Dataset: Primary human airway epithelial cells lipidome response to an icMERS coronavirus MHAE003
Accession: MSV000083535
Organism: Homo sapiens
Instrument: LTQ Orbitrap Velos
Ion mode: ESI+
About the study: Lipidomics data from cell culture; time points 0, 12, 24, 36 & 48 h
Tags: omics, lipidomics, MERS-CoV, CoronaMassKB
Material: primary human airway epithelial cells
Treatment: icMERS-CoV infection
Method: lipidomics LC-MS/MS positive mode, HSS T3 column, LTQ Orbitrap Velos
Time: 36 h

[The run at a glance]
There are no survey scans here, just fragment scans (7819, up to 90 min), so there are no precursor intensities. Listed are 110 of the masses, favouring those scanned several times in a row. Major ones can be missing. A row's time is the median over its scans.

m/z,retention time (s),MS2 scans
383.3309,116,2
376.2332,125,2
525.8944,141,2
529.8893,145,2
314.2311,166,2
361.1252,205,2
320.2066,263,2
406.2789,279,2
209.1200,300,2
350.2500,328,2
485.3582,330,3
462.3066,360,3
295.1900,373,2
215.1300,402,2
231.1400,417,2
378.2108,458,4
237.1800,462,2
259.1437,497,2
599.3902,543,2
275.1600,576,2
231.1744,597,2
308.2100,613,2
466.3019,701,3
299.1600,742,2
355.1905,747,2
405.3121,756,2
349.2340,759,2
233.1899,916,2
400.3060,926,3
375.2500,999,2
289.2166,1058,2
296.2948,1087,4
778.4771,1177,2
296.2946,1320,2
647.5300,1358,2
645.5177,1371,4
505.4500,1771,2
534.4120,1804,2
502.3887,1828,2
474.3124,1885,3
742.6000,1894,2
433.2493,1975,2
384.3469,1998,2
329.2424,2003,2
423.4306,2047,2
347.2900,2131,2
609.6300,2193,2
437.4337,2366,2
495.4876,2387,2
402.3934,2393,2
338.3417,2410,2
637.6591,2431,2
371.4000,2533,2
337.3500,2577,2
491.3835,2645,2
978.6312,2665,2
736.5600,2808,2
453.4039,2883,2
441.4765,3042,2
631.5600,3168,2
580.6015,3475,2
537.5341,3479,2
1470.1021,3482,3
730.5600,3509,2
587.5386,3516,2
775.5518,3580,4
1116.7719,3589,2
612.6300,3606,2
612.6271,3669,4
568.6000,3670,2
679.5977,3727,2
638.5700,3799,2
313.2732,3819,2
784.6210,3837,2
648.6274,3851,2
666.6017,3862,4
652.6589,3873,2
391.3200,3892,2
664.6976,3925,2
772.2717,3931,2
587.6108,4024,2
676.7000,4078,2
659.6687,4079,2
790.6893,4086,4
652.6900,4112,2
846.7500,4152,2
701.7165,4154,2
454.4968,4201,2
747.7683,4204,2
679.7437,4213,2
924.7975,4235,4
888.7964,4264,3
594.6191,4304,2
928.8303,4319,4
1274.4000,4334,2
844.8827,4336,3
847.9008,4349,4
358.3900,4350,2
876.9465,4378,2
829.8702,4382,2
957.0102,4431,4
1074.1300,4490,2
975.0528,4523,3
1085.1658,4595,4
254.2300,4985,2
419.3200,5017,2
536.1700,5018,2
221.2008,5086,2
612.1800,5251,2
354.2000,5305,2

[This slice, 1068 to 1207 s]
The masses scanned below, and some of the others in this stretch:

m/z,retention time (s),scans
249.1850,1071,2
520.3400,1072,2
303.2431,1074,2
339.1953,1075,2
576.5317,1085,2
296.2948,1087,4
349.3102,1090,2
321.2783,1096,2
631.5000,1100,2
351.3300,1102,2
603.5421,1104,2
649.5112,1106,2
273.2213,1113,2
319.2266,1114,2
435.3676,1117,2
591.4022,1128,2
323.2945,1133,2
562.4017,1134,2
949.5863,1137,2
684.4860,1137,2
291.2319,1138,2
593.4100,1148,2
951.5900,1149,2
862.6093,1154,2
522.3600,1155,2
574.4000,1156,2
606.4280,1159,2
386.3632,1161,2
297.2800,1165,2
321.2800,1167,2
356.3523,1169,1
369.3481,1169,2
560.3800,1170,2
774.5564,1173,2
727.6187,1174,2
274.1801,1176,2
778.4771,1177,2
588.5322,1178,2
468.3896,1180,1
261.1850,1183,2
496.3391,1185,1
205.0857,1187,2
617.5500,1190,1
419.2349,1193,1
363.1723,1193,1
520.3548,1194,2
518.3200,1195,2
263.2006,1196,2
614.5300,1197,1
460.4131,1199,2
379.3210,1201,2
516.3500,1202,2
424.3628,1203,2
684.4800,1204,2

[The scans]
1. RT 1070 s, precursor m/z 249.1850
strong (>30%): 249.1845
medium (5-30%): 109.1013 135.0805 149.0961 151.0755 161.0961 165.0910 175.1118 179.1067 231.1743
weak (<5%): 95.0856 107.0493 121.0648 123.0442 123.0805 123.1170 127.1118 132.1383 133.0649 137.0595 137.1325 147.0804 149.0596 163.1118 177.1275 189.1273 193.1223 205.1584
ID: Likely formula C16H24O2 ([M+H]+, ion C16H25O2+).
Assigned peaks:
95.0856 = C7H11+
107.0493 = C7H7O+
109.1013 = C8H13+
121.0648 = C8H9O+
123.0442 = C7H7O2+
123.0805 = C8H11O+
123.1170 = C9H15+
127.1118 = C8H15O+
133.0649 = C9H9O+
135.0805 = C9H11O+
137.0595 = C8H9O2+
137.1325 = C10H17+
147.0804 = C10H11O+
149.0596 = C9H9O2+
149.0961 = C10H13O+
151.0755 = C9H11O2+
161.0961 = C11H13O+
163.1118 = C11H15O+
165.0910 = C10H13O2+
175.1118 = C12H15O+
177.1275 = C12H17O+
179.1067 = C11H15O2+
189.1273 = C13H17O+
193.1223 = C12H17O2+
205.1584 = C14H21O+
231.1743 = C16H23O+
249.1845 = precursor

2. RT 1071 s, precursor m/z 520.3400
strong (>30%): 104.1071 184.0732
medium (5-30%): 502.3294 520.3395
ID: Lipid: LPC 18:2 (C26H50NO7P, [M+H]+).
Assigned peaks:
104.1071 = C5H14NO+
184.0732 = C5H15NO4P+
502.3294 = C26H49NO6P+
520.3395 = precursor

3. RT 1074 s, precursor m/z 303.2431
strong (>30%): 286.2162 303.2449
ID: C19H30N2O, seen as [M+H]+; assigned to 5-Nonyloxytryptamine, CCCCCCCCCOc1ccc2[nH]cc(CCN)c2c1.
Assigned peaks:
286.2162 = C19H28NO+
303.2449 = precursor
Ranked candidates for C19H30N2O [M+H]+:
5-Nonyloxytryptamine, CCCCCCCCCOc1ccc2[nH]cc(CCN)c2c1 (97%)
not listed (3%)

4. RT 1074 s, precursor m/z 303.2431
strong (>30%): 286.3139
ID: Composition C19H31N2O+; not identified further. This scan alone may not settle the call. Some main peaks are unassigned, so the spectrum may be mixed.

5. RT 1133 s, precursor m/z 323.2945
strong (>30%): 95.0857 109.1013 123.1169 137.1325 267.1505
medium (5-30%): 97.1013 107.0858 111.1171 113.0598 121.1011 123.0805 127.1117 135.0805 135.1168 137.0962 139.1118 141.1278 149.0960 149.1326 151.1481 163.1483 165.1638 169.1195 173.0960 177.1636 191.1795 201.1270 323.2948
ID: Composition C21H39O2+; not identified further.
Assigned peaks:
95.0857 = C7H11+
97.1013 = C7H13+
107.0858 = C8H11+
109.1013 = C8H13+
111.1171 = C8H15+
113.0598 = C6H9O2+
121.1011 = C9H13+
123.0805 = C8H11O+
123.1169 = C9H15+
127.1117 = C8H15O+
135.0805 = C9H11O+
135.1168 = C10H15+
137.0962 = C9H13O+
137.1325 = C10H17+
139.1118 = C9H15O+
141.1278 = C9H17O+
149.0960 = C10H13O+
149.1326 = C11H17+
151.1481 = C11H19+
163.1483 = C12H19+
165.1638 = C12H21+
177.1636 = C13H21+
191.1795 = C14H23+
323.2948 = precursor

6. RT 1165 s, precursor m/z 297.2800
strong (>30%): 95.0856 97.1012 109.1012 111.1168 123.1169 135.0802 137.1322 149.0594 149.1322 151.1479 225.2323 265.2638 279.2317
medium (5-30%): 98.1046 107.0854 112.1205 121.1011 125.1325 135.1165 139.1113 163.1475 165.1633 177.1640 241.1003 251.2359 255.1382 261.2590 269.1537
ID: Precursor loses 2 H2O to 261.2590. Small ions: 165.1633 C12H21+, 151.1479 C11H19+, 137.1322 C10H17+, 125.1325 C9H17+, 123.1169 C9H15+, 111.1168 C8H15+, 109.1012 C8H13+, 97.1012 C7H13+, 95.0856 C7H11+. No formula scored well. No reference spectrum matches.

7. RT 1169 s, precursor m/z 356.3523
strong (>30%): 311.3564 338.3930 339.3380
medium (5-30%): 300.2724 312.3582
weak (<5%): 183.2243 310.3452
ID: Composition C22H46NO2+; not identified further.
Assigned peaks:
310.3452 = C21H44N+
Ranked candidates for C22H45NO2 [M+H]+:
2-(hexylamino)hexadecanoic acid, CCCCCCCCCCCCCCC(NCCCCCC)C(=O)O (15%)
2-(hexadecylamino)hexanoic acid, CCCCCCCCCCCCCCCCNC(CCCC)C(=O)O (7%)
not listed (78%)

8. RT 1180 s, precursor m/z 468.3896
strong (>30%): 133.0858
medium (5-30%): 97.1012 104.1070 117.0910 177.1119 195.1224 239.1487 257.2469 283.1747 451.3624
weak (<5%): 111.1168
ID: Likely formula C24H50O7 ([M+NH4]+, ion C24H54NO7+).
Assigned peaks:
97.1012 = C7H13+
111.1168 = C8H15+
117.0910 = C6H13O2+
195.1224 = C8H19O5+
239.1487 = C10H23O6+
257.2469 = C16H33O2+
283.1747 = C12H27O7+
451.3624 = C24H51O7+
Ranked candidates for C24H50O7 [M+NH4]+:
Hexaethylene glycol monododecyl ether, CCCCCCCCCCCCOCCOCCOCCOCCOCCOCCO (55%)
not listed (45%)

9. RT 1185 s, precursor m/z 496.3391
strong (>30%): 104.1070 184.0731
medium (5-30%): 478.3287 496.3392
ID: lysophosphatidylcholine; LPC 16:0; C24H50NO7P; [M+H]+.
Assigned peaks:
104.1070 = C5H14NO+
184.0731 = C5H15NO4P+
478.3287 = C24H49NO6P+
496.3392 = precursor

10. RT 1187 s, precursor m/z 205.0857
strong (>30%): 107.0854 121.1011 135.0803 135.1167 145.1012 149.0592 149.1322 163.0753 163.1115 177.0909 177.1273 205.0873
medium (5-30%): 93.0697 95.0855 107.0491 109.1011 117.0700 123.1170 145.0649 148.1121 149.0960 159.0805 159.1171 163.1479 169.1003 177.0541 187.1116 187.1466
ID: Composition C12H13O3+; not identified further.
Assigned peaks:
93.0697 = C7H9+
107.0491 = C7H7O+
107.0854 = C8H11+
117.0700 = C9H9+
121.1011 = C9H13+
135.0803 = C9H11O+
145.0649 = C10H9O+
149.0592 = C9H9O2+
149.0960 = C10H13O+
159.0805 = C11H11O+
163.0753 = C10H11O2+
177.0541 = C10H9O3+
177.0909 = C11H13O2+
205.0873 = precursor

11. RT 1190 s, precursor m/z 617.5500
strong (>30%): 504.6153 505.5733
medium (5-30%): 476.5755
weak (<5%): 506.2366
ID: Reads as inorganic or metal-containing ion.

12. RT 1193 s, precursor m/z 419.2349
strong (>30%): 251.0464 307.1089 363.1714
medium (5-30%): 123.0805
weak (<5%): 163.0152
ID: Likely formula C24H35O4P ([M+H]+, ion C24H36O4P+). Class: Organic phosphoric acids and derivatives.
Assigned peaks:
123.0805 = C8H11O+
163.0152 = C5H8O4P+
251.0464 = C12H12O4P+
307.1089 = C16H20O4P+
363.1714 = C20H28O4P+

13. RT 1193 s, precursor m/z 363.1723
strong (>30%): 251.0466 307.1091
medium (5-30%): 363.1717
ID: Tentative composition C20H28O4P+.
Assigned peaks:
251.0466 = C12H12O4P+
307.1091 = C16H20O4P+
363.1717 = precursor
Ranked candidates for C20H27O4P [M+H]+:
bis(4-tert-butylphenyl) hydrogen phosphate, CC(C)(C)c1ccc(OP(=O)(O)Oc2ccc(C(C)(C)C)cc2)cc1 (23%)
bis(2-tert-butylphenyl) hydrogen phosphate, CC(C)(C)c1ccccc1OP(=O)(O)Oc1ccccc1C(C)(C)C (8%)
not listed (69%)

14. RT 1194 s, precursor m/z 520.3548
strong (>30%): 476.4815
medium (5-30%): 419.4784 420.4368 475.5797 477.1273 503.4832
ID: Tentative composition C30H51NO4P+. This scan alone may not settle the call. Some main peaks are unassigned, so the spectrum may be mixed.

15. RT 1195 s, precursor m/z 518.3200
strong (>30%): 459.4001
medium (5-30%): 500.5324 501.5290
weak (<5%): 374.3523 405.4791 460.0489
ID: Composition C24H50NNaO7P+; not identified further. This scan alone may not settle the call. Some main peaks are unassigned, so the spectrum may be mixed.

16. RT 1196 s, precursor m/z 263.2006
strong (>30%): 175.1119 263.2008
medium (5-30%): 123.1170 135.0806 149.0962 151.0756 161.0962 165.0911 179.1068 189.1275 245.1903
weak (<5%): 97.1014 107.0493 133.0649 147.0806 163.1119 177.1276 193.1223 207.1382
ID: Composition C17H27O2+; not identified further.
Assigned peaks:
97.1014 = C7H13+
107.0493 = C7H7O+
123.1170 = C9H15+
133.0649 = C9H9O+
135.0806 = C9H11O+
147.0806 = C10H11O+
149.0962 = C10H13O+
151.0756 = C9H11O2+
161.0962 = C11H13O+
163.1119 = C11H15O+
165.0911 = C10H13O2+
175.1119 = C12H15O+
177.1276 = C12H17O+
179.1068 = C11H15O2+
189.1275 = C13H17O+
193.1223 = C12H17O2+
207.1382 = C13H19O2+
245.1903 = C17H25O+
263.2008 = precursor

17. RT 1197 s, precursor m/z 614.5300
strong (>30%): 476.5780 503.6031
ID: Reads as inorganic or metal-containing ion.

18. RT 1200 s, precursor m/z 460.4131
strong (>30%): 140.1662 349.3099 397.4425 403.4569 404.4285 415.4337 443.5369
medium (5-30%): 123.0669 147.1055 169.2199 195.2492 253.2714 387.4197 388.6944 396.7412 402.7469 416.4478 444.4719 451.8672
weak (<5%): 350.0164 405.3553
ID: Tentative composition C30H54NO2+. Some main peaks are unassigned, so the spectrum may be mixed.

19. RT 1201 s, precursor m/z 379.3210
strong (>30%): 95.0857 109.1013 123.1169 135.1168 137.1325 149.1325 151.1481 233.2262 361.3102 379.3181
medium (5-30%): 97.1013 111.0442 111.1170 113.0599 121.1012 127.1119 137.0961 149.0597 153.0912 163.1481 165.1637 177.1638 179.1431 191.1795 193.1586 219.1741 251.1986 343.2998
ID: Composition C24H43O3+; not identified further.
Assigned peaks:
95.0857 = C7H11+
97.1013 = C7H13+
109.1013 = C8H13+
111.0442 = C6H7O2+
111.1170 = C8H15+
113.0599 = C6H9O2+
121.1012 = C9H13+
123.1169 = C9H15+
127.1119 = C8H15O+
135.1168 = C10H15+
137.0961 = C9H13O+
137.1325 = C10H17+
149.0597 = C9H9O2+
149.1325 = C11H17+
151.1481 = C11H19+
153.0912 = C9H13O2+
163.1481 = C12H19+
165.1637 = C12H21+
177.1638 = C13H21+
179.1431 = C12H19O+
191.1795 = C14H23+
193.1586 = C13H21O+
219.1741 = C15H23O+
233.2262 = C17H29+
343.2998 = C24H39O+
361.3102 = C24H41O2+
379.3181 = precursor

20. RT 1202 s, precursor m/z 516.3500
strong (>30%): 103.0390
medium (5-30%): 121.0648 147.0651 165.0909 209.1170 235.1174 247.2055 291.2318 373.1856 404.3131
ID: Likely formula C27H46O8 ([M+NH4]+, ion C27H50NO8+).
Assigned peaks:
103.0390 = C4H7O3+
121.0648 = C8H9O+
147.0651 = C6H11O4+
165.0909 = C10H13O2+
209.1170 = C12H17O3+
235.1174 = C10H19O6+
247.2055 = C17H27O+
291.2318 = C19H31O2+
373.1856 = C18H29O8+
Ranked candidates for C27H46O8 [M+NH4]+:
CCCCCCCCCc1ccc(OCCOCCOCCOCCOCCOCC(=O)O)cc1 (32%)
CCCCCCC(C)(C)c1ccc(OCCOCCOCCOCCOCCOCC(=O)O)cc1 (in silico) (6%)
CCC(C)CCC(CC)c1ccc(OCCOCCOCCOCCOCCOCC(=O)O)cc1 (4%)
not listed (58%)

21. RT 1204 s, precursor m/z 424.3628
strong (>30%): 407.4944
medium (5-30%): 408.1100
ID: Composition C22H50NO6+; not identified further. This scan alone may not settle the call. Some main peaks are unassigned, so the spectrum may be mixed.

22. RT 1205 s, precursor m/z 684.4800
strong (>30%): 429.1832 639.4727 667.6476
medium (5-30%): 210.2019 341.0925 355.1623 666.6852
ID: Reads as siloxane background ion. This scan alone may not settle the call.

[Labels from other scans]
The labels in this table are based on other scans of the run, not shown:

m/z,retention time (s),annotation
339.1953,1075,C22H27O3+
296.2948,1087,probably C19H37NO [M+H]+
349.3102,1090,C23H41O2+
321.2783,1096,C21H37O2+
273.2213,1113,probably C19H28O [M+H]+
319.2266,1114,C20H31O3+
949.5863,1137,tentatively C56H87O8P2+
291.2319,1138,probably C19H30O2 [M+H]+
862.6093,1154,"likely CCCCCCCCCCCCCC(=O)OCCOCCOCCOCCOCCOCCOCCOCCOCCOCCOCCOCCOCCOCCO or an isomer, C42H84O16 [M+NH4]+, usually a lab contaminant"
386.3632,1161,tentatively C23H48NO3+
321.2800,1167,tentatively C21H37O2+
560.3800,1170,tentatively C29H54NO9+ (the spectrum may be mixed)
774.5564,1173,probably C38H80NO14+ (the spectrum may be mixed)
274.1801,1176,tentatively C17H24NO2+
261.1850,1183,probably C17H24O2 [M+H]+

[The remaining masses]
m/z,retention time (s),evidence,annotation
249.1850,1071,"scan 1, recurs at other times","probably C16H24O2 [M+H]+ (perhaps background, or a peak's tail)"
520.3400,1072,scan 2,"LPC 18:2, C26H50NO7P [M+H]+"
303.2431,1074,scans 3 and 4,"5-Nonyloxytryptamine, C19H30N2O [M+H]+"
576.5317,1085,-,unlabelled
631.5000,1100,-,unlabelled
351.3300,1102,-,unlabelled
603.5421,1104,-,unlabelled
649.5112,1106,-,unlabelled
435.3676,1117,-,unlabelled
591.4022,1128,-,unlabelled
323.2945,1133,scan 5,C21H39O2+
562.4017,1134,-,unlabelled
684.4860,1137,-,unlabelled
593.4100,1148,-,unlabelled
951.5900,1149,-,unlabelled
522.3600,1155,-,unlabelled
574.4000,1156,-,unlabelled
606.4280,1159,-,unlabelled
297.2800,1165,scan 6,unlabelled
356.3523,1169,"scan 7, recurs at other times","C22H46NO2+ (perhaps background, or a peak's tail)"
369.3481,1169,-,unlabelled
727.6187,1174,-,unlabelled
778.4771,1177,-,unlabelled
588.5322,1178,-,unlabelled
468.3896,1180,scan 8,probably C24H50O7 [M+NH4]+
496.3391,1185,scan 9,"LPC 16:0, C24H50NO7P [M+H]+"
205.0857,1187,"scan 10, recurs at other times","C12H13O3+ (perhaps background, or a peak's tail)"
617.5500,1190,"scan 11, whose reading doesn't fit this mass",unlabelled
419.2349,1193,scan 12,probably C24H35O4P [M+H]+
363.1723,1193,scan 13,tentatively C20H28O4P+
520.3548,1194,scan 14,tentatively C30H51NO4P+ (the spectrum may be mixed)
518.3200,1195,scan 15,probably C24H50NNaO7P+ (the spectrum may be mixed)
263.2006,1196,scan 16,C17H27O2+
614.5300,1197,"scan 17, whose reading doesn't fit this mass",unlabelled
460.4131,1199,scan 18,tentatively C30H54NO2+ (the spectrum may be mixed)
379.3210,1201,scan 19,C24H43O3+
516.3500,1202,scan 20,probably C27H46O8 [M+NH4]+
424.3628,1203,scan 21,probably C22H50NO6+ (the spectrum may be mixed)
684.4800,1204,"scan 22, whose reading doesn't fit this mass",unlabelled